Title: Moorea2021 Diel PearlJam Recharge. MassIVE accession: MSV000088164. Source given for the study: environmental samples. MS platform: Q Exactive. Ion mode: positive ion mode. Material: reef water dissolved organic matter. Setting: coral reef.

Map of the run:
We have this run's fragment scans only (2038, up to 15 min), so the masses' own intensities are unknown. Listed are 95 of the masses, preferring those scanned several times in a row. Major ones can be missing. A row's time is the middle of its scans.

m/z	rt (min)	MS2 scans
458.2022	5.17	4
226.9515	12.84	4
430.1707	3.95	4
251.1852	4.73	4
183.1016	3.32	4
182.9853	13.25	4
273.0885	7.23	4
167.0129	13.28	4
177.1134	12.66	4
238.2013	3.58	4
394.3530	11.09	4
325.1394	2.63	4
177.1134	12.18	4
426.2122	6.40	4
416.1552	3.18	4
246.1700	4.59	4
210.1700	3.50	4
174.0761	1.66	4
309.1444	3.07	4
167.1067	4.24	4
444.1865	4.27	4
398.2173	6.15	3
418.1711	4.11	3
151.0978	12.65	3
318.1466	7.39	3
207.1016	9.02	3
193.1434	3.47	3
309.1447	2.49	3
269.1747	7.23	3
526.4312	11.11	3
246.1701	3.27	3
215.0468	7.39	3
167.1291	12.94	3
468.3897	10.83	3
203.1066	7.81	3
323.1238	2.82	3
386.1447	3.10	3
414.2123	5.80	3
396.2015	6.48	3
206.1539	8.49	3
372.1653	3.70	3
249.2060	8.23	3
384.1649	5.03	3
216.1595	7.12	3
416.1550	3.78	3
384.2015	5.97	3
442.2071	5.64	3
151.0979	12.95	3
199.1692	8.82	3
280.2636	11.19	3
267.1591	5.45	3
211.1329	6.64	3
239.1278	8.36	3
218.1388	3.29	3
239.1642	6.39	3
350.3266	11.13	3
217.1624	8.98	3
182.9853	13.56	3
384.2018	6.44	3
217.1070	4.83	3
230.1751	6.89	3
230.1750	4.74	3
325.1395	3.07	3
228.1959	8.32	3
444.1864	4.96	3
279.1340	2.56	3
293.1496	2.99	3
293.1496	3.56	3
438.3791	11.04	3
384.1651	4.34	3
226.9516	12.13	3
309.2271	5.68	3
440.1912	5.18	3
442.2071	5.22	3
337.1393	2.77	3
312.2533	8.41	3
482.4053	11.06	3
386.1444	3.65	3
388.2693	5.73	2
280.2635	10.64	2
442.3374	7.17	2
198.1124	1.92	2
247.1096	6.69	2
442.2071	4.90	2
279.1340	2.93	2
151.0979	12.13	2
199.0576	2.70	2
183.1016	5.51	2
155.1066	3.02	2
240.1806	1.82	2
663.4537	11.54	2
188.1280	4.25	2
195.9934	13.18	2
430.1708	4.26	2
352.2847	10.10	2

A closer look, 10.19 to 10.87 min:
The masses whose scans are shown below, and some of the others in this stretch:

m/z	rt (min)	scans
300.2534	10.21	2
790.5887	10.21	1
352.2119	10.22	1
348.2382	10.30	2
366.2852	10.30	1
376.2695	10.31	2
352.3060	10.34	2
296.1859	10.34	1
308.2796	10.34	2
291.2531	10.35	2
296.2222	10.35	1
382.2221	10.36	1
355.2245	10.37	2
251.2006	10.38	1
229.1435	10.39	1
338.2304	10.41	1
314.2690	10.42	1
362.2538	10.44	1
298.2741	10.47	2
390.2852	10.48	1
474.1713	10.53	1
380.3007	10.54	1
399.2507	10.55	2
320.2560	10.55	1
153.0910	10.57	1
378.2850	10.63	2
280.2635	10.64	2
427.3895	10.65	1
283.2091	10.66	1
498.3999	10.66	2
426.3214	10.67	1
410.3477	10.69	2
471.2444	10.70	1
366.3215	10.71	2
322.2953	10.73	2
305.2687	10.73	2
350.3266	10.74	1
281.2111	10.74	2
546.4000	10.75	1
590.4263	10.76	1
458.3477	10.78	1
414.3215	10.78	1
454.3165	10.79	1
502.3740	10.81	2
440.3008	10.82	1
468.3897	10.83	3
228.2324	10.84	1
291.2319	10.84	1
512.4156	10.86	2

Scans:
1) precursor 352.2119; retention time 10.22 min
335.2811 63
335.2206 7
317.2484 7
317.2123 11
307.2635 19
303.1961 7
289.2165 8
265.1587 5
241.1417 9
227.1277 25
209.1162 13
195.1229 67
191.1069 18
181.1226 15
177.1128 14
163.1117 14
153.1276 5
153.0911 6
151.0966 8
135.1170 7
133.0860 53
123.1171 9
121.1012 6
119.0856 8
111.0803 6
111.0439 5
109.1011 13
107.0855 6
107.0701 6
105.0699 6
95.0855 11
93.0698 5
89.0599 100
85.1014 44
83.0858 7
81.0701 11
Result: Likely formula C19H26O5 ([M+NH4]+, ion C19H30NO5+).
Peak assignments: 227.1277 C12H19O4+ (loss of C7H11NO); 195.1229 C8H19O5+ (loss of C11H11N); 191.1069 C12H15O2+ (loss of C7H15NO3); 181.1226 C11H17O2+ (loss of C8H13NO3); 163.1117 C11H15O+ (loss of C8H15NO4); 153.1276 C10H17O+ (loss of C9H13NO4); 153.0911 C9H13O2+ (loss of C10H17NO3); 151.0966 C6H15O4+; 135.1170 C10H15+; 123.1171 C9H15+; 121.1012 C9H13+; 119.0856 C9H11+; 111.0803 C7H11O+; 111.0439 C6H7O2+; 109.1011 C8H13+; 107.0855 C8H11+; 107.0701 C4H11O3+; 105.0699 C8H9+; 95.0855 C7H11+; 93.0698 C7H9+; 85.1014 C6H13+; 83.0858 C6H11+; 81.0701 C6H9+

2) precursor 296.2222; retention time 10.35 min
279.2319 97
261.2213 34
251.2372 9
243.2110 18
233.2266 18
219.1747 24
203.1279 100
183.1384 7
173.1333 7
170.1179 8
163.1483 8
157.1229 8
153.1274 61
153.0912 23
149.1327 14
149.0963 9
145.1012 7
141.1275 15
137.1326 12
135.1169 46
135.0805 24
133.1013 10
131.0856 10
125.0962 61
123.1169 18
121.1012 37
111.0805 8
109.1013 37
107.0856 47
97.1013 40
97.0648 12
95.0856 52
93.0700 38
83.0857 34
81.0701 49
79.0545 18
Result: Composition C17H30NO3+; not identified further. Another ion of the same compound would help confirm this.
Peak assignments: 219.1747 C15H23O+ (loss of C2H7NO2); 183.1384 C11H19O2+ (loss of C6H11NO); 170.1179 C9H16NO2+ (loss of C8H14O); 163.1483 C12H19+ (loss of C5H11NO3); 157.1229 C9H17O2+ (loss of C8H13NO); 153.1274 C10H17O+ (loss of C7H13NO2); 153.0912 C9H13O2+ (loss of C8H17NO); 149.1327 C11H17+ (loss of C6H13NO3); 149.0963 C10H13O+ (loss of C7H17NO2); 145.1012 C11H13+; 141.1275 C9H17O+ (loss of C8H13NO2); 137.1326 C10H17+ (loss of C7H13NO3); 135.1169 C10H15+ (loss of C7H15NO3); 135.0805 C9H11O+ (loss of C8H19NO2); 133.1013 C10H13+ (loss of C7H17NO3); 131.0856 C10H11+; 125.0962 C8H13O+ (loss of C9H17NO2); 123.1169 C9H15+ (loss of C8H15NO3); 121.1012 C9H13+ (loss of C8H17NO3); 111.0805 C7H11O+ (loss of C10H19NO2); 109.1013 C8H13+ (loss of C9H17NO3); 107.0856 C8H11+ (loss of C9H19NO3); 97.1013 C7H13+ (loss of C10H17NO3); 97.0648 C6H9O+ (loss of C11H21NO2); 95.0856 C7H11+; 93.0700 C7H9+; 83.0857 C6H11+; 81.0701 C6H9+; 79.0545 C6H7+

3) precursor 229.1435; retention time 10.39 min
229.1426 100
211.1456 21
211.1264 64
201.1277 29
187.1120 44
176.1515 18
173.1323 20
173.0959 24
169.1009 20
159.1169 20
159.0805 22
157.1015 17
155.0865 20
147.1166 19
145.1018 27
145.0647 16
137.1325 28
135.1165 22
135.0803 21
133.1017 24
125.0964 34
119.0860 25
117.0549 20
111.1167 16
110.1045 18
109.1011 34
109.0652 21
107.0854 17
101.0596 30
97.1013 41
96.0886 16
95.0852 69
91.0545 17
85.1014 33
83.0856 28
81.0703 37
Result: Likely formula C12H20O4 ([M+H]+, ion C12H21O4+).
Peak assignments: 229.1426 C12H21O4+ precursor; 159.0805 C11H11O+; 157.1015 C12H13+; 147.1166 C11H15+; 145.1018 C11H13+; 145.0647 C10H9O+; 137.1325 C10H17+ (loss of C2H4O4); 135.1165 C10H15+ (loss of C2H6O4); 135.0803 C9H11O+; 133.1017 C10H13+; 125.0964 C8H13O+ (loss of C4H8O3); 119.0860 C9H11+; 117.0549 C5H9O3+ (loss of C7H12O); 111.1167 C8H15+ (loss of C4H6O4); 109.1011 C8H13+ (loss of C4H8O4); 109.0652 C7H9O+ (loss of C5H12O3); 107.0854 C8H11+ (loss of C4H10O4); 101.0596 C5H9O2+ (loss of C7H12O2); 97.1013 C7H13+ (loss of C5H8O4); 95.0852 C7H11+ (loss of C5H10O4); 91.0545 C7H7+; 85.1014 C6H13+ (loss of C6H8O4); 83.0856 C6H11+ (loss of C6H10O4); 81.0703 C6H9+ (loss of C6H12O4)

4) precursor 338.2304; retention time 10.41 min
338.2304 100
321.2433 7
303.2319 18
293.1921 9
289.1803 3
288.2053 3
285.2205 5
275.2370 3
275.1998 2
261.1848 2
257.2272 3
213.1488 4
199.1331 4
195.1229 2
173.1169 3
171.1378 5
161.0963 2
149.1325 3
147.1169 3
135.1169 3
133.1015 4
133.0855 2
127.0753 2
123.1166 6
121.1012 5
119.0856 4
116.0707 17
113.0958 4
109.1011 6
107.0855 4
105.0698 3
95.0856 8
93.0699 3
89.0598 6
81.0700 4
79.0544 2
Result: Composition C17H33NNaO4+; not identified further. Another ion of the same compound would help confirm this.
Peak assignments: 338.2304 C17H33NNaO4+ precursor; 261.1848 C17H25O2+; 213.1488 C12H21O3+ (loss of C5H12NNaO); 199.1331 C11H19O3+ (loss of C6H14NNaO); 173.1169 C9H17O3+ (loss of C8H16NNaO); 171.1378 C10H19O2+ (loss of C7H14NNaO2); 161.0963 C11H13O+; 149.1325 C11H17+; 147.1169 C11H15+; 135.1169 C10H15+; 133.1015 C10H13+; 127.0753 C7H11O2+; 123.1166 C9H15+; 121.1012 C9H13+; 119.0856 C9H11+; 116.0707 C5H10NO2+; 113.0958 C7H13O+; 109.1011 C8H13+; 107.0855 C8H11+; 105.0698 C8H9+; 95.0856 C7H11+; 93.0699 C7H9+; 81.0700 C6H9+; 79.0544 C6H7+

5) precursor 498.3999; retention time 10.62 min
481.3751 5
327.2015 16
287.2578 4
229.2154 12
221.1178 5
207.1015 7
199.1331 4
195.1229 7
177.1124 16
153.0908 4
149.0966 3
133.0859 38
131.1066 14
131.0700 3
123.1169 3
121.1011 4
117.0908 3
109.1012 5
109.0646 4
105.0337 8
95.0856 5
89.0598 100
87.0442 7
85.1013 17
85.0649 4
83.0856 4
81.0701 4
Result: Likely formula C25H52O8 ([M+NH4]+, ion C25H56NO8+).
Candidates for C25H52O8 [M+NH4]+, with the chance of each: CCCCCCCCCCCOCCOCCOCCOCCOCCOCCOCCO: 0.37; other: 0.63
Peak assignments: 481.3751 C25H53O8+ (loss of NH3); 327.2015 C14H31O8+ (loss of C11H25N); 229.2154 C14H29O2+; 221.1178 C13H17O3+; 207.1015 C12H15O3+; 195.1229 C8H19O5+; 177.1124 C8H17O4+; 133.0859 C6H13O3+; 131.1066 C7H15O2+; 109.1012 C8H13+; 105.0337 C7H5O+; 95.0856 C7H11+; 89.0598 C4H9O2+; 87.0442 C4H7O2+; 85.1013 C6H13+

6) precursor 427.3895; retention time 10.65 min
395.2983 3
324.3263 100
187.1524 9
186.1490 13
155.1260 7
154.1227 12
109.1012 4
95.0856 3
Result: [M+H]+ of C25H50N2O3; a weak lead is carboxymethyl-dimethyl-[3-(octadecanoylamino)propyl]azanium, CCCCCCCCCCCCCCCCCC(=O)NCCC[N+](C)(C)CC(=O)[O-] or something close to it.
Peak assignments: 324.3263 C21H42NO+ (loss of C4H9NO2); 186.1490 C10H20NO2+; 154.1227 C9H16NO+; 109.1012 C8H13+

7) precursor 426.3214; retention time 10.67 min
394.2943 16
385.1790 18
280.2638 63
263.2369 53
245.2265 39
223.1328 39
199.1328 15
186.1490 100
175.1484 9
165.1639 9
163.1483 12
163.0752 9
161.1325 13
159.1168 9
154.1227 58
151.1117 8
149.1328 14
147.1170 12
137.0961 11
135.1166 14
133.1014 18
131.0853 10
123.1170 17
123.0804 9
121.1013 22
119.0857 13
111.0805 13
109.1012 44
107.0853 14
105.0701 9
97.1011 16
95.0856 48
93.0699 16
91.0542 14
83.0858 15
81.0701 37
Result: Composition C24H44NO5+; not identified further.
Peak assignments: 394.2943 C23H40NO4+ (loss of CH4O); 280.2638 C18H34NO+ (loss of C6H10O4); 263.2369 C18H31O+ (loss of C6H13NO4); 245.2265 C18H29+ (loss of C6H15NO5); 223.1328 C13H19O3+; 199.1328 C11H19O3+; 186.1490 C10H20NO2+; 175.1484 C13H19+; 165.1639 C12H21+; 163.1483 C12H19+; 163.0752 C10H11O2+; 161.1325 C12H17+; 159.1168 C12H15+; 154.1227 C9H16NO+; 151.1117 C10H15O+; 149.1328 C11H17+; 147.1170 C11H15+; 137.0961 C9H13O+; 135.1166 C10H15+; 133.1014 C10H13+; 131.0853 C10H11+; 123.1170 C9H15+; 123.0804 C8H11O+; 121.1013 C9H13+; 119.0857 C9H11+; 111.0805 C7H11O+; 109.1012 C8H13+; 107.0853 C8H11+; 105.0701 C8H9+; 97.1011 C7H13+; 95.0856 C7H11+; 93.0699 C7H9+; 91.0542 C7H7+; 83.0858 C6H11+; 81.0701 C6H9+

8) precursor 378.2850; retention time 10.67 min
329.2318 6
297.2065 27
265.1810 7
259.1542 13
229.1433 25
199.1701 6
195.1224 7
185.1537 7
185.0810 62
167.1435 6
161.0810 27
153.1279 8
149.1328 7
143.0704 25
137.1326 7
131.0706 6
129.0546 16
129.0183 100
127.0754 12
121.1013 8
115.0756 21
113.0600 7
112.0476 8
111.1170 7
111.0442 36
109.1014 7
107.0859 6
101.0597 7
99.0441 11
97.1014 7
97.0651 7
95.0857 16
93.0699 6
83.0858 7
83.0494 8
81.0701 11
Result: Likely formula C19H36O6 ([M+NH4]+, ion C19H40NO6+).
Peak assignments: 329.2318 C18H33O5+; 297.2065 C17H29O4+; 265.1810 C16H25O3+; 199.1701 C12H23O2+ (loss of C7H17NO4); 195.1224 C8H19O5+ (loss of C11H21NO); 185.1537 C11H21O2+ (loss of C8H19NO4); 185.0810 C9H13O4+; 167.1435 C11H19O+; 161.0810 C7H13O4+; 153.1279 C10H17O+; 149.1328 C11H17+; 143.0704 C7H11O3+; 137.1326 C10H17+; 131.0706 C6H11O3+; 129.0546 C6H9O3+; 129.0183 C5H5O4+; 127.0754 C7H11O2+; 121.1013 C9H13+; 115.0756 C6H11O2+; 113.0600 C6H9O2+; 111.1170 C8H15+; 111.0442 C6H7O2+; 109.1014 C8H13+; 107.0859 C8H11+; 101.0597 C5H9O2+; 99.0441 C5H7O2+; 97.1014 C7H13+; 97.0651 C6H9O+; 95.0857 C7H11+; 93.0699 C7H9+; 83.0858 C6H11+; 83.0494 C5H7O+; 81.0701 C6H9+

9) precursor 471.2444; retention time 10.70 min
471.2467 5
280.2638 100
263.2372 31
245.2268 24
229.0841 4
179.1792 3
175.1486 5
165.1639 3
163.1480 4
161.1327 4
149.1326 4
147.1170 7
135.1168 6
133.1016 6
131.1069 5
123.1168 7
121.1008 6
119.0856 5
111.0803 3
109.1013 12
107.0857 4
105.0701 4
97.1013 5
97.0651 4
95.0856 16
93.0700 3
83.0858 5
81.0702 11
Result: By mass alone: 147.1170 C11H15+, 135.1168 C10H15+, 133.1016 C10H13+, 131.1069 C7H15O2+, 123.1168 C9H15+, 121.1008 C9H13+, 109.1013 C8H13+, 95.0856 C7H11+, 81.0702 C6H9+. Ranked ion formulas (unconfirmed): C21H35N4O8+, score 0.12.

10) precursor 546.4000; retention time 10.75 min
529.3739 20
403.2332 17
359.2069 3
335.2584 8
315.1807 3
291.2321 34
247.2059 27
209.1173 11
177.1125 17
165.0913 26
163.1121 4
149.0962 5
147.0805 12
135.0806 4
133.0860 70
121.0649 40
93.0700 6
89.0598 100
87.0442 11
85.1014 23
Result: [M+NH4]+ of C29H52O8; a weak lead is CCCCCCCCCc1ccc(OCCOCCOCCOCCOCCOCCOCCO)cc1 or something close to it.
Candidates for C29H52O8 [M+NH4]+, with the chance of each: CCCCCCCCCc1ccc(OCCOCCOCCOCCOCCOCCOCCO)cc1: 0.22; CCCCCCC(C)(C)c1ccc(OCCOCCOCCOCCOCCOCCOCCO)cc1: 0.18; other: 0.60
Peak assignments: 529.3739 C29H53O8+ (loss of NH3); 403.2332 C20H35O8+ (loss of C9H21N); 291.2321 C19H31O2+; 247.2059 C17H27O+; 209.1173 C12H17O3+; 165.0913 C10H13O2+; 149.0962 C10H13O+; 147.0805 C10H11O+; 121.0649 C8H9O+; 93.0700 C7H9+; 87.0442 C4H7O2+; 85.1014 C6H13+

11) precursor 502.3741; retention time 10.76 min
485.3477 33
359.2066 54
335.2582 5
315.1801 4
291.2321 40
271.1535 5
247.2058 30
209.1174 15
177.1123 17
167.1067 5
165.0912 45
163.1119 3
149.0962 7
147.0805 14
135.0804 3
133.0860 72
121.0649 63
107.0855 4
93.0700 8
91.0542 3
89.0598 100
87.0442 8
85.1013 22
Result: Likely formula C27H48O7 ([M+NH4]+, ion C27H52NO7+).
Candidates for C27H48O7 [M+NH4]+, with the chance of each: CCCCCCC(C)(C)c1ccc(OCCOCCOCCOCCOCCOCCO)cc1: 0.21; CCCCCCCCCc1ccc(OCCOCCOCCOCCOCCOCCO)cc1: 0.14; other: 0.65
Peak assignments: 485.3477 C27H49O7+ (loss of NH3); 359.2066 C18H31O7+ (loss of C9H21N); 271.1535 C14H23O5+; 247.2058 C17H27O+; 209.1174 C12H17O3+; 167.1067 C10H15O2+; 165.0912 C10H13O2+; 149.0962 C10H13O+; 147.0805 C10H11O+; 121.0649 C8H9O+; 93.0700 C7H9+; 87.0442 C4H7O2+; 85.1013 C6H13+

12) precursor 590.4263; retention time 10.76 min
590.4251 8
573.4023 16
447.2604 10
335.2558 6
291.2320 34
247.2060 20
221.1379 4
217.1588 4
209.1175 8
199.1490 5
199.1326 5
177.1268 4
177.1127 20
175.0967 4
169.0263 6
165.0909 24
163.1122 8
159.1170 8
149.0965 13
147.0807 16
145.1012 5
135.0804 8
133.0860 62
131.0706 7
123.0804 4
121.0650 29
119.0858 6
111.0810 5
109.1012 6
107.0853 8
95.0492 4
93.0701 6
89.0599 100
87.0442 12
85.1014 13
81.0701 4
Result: [M+NH4]+ of C31H56O9; a weak lead is CCCCCCCCCc1ccc(OCCOCCOCCOCCOCCOCCOCCOCCO)cc1 or something close to it. Likely class: Phenol ethers.
Candidates for C31H56O9 [M+NH4]+, with the chance of each: CCCCCCCCCc1ccc(OCCOCCOCCOCCOCCOCCOCCOCCO)cc1: 0.30; CCCCCCC(C)(C)c1ccc(OCCOCCOCCOCCOCCOCCOCCOCCO)cc1: 0.20; other: 0.50
Peak assignments: 590.4251 C31H60NO9+ precursor; 447.2604 C22H39O9+ (loss of C9H21N); 291.2320 C19H31O2+; 247.2060 C17H27O+; 217.1588 C15H21O+; 209.1175 C12H17O3+; 199.1490 C15H19+; 199.1326 C11H19O3+; 177.1268 C12H17O+; 175.0967 C8H15O4+; 165.0909 C10H13O2+; 163.1122 C11H15O+; 159.1170 C12H15+; 149.0965 C10H13O+; 147.0807 C10H11O+; 145.1012 C11H13+; 135.0804 C9H11O+; 131.0706 C6H11O3+; 123.0804 C8H11O+; 121.0650 C8H9O+; 119.0858 C9H11+; 111.0810 C7H11O+; 109.1012 C8H13+; 107.0853 C8H11+; 95.0492 C6H7O+; 93.0701 C7H9+; 87.0442 C4H7O2+; 85.1014 C6H13+; 81.0701 C6H9+

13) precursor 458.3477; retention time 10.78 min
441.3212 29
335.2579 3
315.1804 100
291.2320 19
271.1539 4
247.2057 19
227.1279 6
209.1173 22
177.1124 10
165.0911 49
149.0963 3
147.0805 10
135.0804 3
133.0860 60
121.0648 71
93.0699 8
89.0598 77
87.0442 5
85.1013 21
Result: Likely formula C25H44O6 ([M+NH4]+, ion C25H48NO6+). Likely class: Benzene and substituted derivatives.
Candidates for C25H44O6 [M+NH4]+, with the chance of each: CCCCCCC(C)(C)c1ccc(OCCOCCOCCOCCOCCO)cc1: 0.28; CCCCCCCCCc1ccc(OCCOCCOCCOCCOCCO)cc1: 0.14; other: 0.58
Peak assignments: 441.3212 C25H45O6+ (loss of NH3); 315.1804 C16H27O6+ (loss of C9H21N); 271.1539 C14H23O5+ (loss of C11H25NO); 247.2057 C17H27O+; 227.1279 C12H19O4+; 209.1173 C12H17O3+; 165.0911 C10H13O2+; 147.0805 C10H11O+; 121.0648 C8H9O+; 93.0699 C7H9+; 87.0442 C4H7O2+; 85.1013 C6H13+

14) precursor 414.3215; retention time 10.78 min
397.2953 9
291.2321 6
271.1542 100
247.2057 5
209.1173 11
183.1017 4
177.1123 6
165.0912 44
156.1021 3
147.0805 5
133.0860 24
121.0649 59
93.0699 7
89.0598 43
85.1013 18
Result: Likely formula C23H40O5 ([M+NH4]+, ion C23H44NO5+).
Peak assignments: 397.2953 C23H41O5+ (loss of NH3); 271.1542 C14H23O5+ (loss of C9H21N); 209.1173 C12H17O3+; 183.1017 C10H15O3+; 165.0912 C10H13O2+; 147.0805 C10H11O+; 121.0649 C8H9O+; 93.0699 C7H9+; 85.1013 C6H13+

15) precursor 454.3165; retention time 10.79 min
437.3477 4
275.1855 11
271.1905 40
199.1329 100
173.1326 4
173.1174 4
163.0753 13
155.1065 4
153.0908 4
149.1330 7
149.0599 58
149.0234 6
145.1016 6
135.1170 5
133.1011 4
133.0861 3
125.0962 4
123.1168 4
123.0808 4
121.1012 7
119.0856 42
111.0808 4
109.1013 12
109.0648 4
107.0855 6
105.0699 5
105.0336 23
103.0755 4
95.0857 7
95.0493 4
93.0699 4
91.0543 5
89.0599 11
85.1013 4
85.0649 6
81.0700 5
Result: Ion formula probably C25H44NO6+.
Peak assignments: 275.1855 C14H27O5+ (loss of C11H17NO); 271.1905 C15H27O4+ (loss of C10H17NO2); 199.1329 C11H19O3+; 173.1326 C13H17+; 163.0753 C10H11O2+; 149.1330 C11H17+; 149.0599 C9H9O2+; 149.0234 C8H5O3+; 145.1016 C11H13+; 135.1170 C10H15+; 133.1011 C10H13+; 123.1168 C9H15+; 123.0808 C8H11O+; 121.1012 C9H13+; 119.0856 C9H11+; 109.1013 C8H13+; 107.0855 C8H11+; 105.0699 C8H9+; 105.0336 C7H5O+; 103.0755 C5H11O2+; 95.0857 C7H11+; 95.0493 C6H7O+; 93.0699 C7H9+; 91.0543 C7H7+; 85.0649 C5H9O+; 81.0700 C6H9+

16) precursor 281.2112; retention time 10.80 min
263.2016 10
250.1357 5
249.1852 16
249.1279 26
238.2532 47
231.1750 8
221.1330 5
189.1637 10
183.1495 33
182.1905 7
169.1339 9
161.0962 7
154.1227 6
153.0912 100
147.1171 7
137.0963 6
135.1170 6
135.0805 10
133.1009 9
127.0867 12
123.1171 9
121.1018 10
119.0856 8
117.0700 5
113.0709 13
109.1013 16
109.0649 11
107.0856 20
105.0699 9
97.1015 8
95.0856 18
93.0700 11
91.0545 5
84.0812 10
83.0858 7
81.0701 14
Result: Mass differences fit H2O to 263.2016, CH4O to 249.1852. By mass alone: 153.0912 C9H13O2+, 147.1171 C11H15+, 137.0963 C9H13O+, 135.1170 C10H15+, 135.0805 C9H11O+, 133.1009 C10H13+, 123.1171 C9H15+, 121.1018 C9H13+, 119.0856 C9H11+, 109.1013 C8H13+, 109.0649 C7H9O+, 107.0856 C8H11+, 105.0699 C8H9+, 97.1015 C7H13+, 95.0856 C7H11+, 93.0700 C7H9+, 91.0545 C7H7+, 83.0858 C6H11+, 81.0701 C6H9+.

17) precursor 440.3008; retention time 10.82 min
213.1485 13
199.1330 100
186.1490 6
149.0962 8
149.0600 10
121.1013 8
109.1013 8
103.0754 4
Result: Ion formula probably C24H42NO6+.
Peak assignments: 213.1485 C12H21O3+; 199.1330 C11H19O3+; 186.1490 C10H20NO2+; 149.0962 C10H13O+; 149.0600 C9H9O2+; 121.1013 C9H13+; 109.1013 C8H13+

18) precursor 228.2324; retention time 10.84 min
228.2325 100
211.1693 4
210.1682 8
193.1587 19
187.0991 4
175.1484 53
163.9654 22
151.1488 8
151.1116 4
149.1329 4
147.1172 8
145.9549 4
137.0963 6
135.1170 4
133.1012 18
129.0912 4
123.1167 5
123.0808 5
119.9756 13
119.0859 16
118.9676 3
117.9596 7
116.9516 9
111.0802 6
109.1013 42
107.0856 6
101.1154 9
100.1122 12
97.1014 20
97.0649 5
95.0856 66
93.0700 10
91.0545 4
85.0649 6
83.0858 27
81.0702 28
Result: Likely formula C14H29NO ([M+H]+, ion C14H30NO+).
Candidates for C14H29NO [M+H]+, with the chance of each: 2-aminotetradec-3-en-1-ol, CCCCCCCCCCC=CC(N)CO: 0.26; other: 0.74
Peak assignments: 228.2325 C14H30NO+ precursor; 151.1488 C11H19+; 123.1167 C9H15+; 111.0802 C7H11O+; 109.1013 C8H13+; 107.0856 C8H11+; 100.1122 C6H14N+ (loss of C8H16O); 97.1014 C7H13+ (loss of C7H17NO); 97.0649 C6H9O+; 95.0856 C7H11+; 93.0700 C7H9+; 85.0649 C5H9O+ (loss of C9H21N); 83.0858 C6H11+ (loss of C8H19NO); 81.0702 C6H9+

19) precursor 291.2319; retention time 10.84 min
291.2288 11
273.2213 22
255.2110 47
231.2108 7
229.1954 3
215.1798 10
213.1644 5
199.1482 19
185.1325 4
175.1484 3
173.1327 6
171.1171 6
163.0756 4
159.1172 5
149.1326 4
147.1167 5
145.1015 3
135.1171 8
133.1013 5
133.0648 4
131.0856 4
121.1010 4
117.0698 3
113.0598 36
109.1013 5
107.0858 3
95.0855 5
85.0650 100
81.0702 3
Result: Composition C19H31O2+; not identified further.
Peak assignments: 291.2288 C19H31O2+ precursor; 273.2213 C19H29O+ (loss of H2O); 255.2110 C19H27+ (loss of 2 H2O); 231.2108 C17H27+ (loss of C2H4O2); 215.1798 C16H23+ (loss of C3H8O2); 213.1644 C16H21+; 173.1327 C13H17+ (loss of C6H14O2); 159.1172 C12H15+ (loss of C7H16O2); 147.1167 C11H15+ (loss of C8H16O2); 135.1171 C10H15+ (loss of C9H16O2); 133.1013 C10H13+ (loss of C9H18O2); 113.0598 C6H9O2+ (loss of C13H22); 109.1013 C8H13+ (loss of C11H18O2); 95.0855 C7H11+ (loss of C12H20O2); 85.0650 C5H9O+

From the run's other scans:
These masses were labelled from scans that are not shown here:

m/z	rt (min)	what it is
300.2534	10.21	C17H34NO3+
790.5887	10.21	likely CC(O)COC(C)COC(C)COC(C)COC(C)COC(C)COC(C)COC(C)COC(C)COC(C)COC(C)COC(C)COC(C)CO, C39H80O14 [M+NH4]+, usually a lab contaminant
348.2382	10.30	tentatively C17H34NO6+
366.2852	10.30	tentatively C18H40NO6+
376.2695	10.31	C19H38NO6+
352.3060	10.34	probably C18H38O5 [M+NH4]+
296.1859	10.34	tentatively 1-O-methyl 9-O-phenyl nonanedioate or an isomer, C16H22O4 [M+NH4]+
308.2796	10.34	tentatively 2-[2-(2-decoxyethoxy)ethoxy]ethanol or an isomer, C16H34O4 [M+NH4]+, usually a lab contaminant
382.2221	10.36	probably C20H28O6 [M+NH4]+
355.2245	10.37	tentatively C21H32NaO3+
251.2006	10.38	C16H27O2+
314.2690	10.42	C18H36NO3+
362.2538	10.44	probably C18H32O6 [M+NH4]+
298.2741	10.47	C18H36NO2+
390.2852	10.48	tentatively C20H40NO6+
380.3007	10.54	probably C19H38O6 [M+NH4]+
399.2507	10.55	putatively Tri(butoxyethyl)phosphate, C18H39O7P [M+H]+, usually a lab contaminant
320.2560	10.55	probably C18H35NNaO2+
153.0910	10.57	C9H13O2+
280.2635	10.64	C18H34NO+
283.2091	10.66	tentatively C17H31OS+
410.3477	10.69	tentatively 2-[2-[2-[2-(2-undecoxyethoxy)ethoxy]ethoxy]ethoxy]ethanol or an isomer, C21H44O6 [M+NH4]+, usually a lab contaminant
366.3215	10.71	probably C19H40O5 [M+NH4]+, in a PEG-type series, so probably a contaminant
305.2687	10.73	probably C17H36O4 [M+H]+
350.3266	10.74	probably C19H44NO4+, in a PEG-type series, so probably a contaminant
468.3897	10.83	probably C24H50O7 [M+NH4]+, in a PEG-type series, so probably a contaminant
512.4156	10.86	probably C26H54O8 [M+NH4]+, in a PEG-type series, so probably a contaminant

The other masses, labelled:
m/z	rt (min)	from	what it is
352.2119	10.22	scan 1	probably C19H26O5 [M+NH4]+
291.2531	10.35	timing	probably [M+H]+ of the molecule that gives 308.2796 (tentatively 2-[2-(2-decoxyethoxy)ethoxy]ethanol or an isomer), usually a lab contaminant
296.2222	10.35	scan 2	probably C17H30NO3+
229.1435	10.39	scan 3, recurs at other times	probably C12H20O4 [M+H]+ (perhaps background, or a peak's tail)
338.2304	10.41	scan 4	probably C17H33NNaO4+
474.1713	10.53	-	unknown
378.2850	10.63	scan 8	probably C19H36O6 [M+NH4]+
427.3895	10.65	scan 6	tentatively carboxymethyl-dimethyl-[3-(octadecanoylamino)propyl]azanium or an isomer, C25H50N2O3 [M+H]+, usually a lab contaminant
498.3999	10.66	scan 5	probably C25H52O8 [M+NH4]+, in a PEG-type series, so probably a contaminant
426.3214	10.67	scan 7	C24H44NO5+
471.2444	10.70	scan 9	unknown
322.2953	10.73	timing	probably [M+NH4]+ of the molecule that gives 305.2687 (C17H36O4)
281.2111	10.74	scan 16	unknown
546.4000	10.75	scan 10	tentatively CCCCCCCCCc1ccc(OCCOCCOCCOCCOCCOCCOCCO)cc1 or an isomer, C29H52O8 [M+NH4]+, usually a lab contaminant
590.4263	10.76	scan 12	tentatively CCCCCCCCCc1ccc(OCCOCCOCCOCCOCCOCCOCCOCCO)cc1 or an isomer, C31H56O9 [M+NH4]+, usually a lab contaminant
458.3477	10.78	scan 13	probably C25H44O6 [M+NH4]+, in a PEG-type series, so probably a contaminant
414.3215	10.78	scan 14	probably C23H40O5 [M+NH4]+, in a PEG-type series, so probably a contaminant
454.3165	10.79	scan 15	tentatively C25H44NO6+
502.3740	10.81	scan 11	probably C27H48O7 [M+NH4]+, in a PEG-type series, so probably a contaminant
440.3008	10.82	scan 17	tentatively C24H42NO6+
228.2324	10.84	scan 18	probably C14H29NO [M+H]+
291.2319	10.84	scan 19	C19H31O2+

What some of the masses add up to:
- At 10.34 min, 2 masses probably come from one molecule, tentatively 2-[2-(2-decoxyethoxy)ethoxy]ethanol or an isomer (C16H34O4), usually a lab contaminant: 308.2796 [M+NH4]+ and 291.2531 [M+H]+.
- At 10.73 min, 2 masses probably come from one molecule, C17H36O4: 305.2687 [M+H]+ and 322.2953 [M+NH4]+.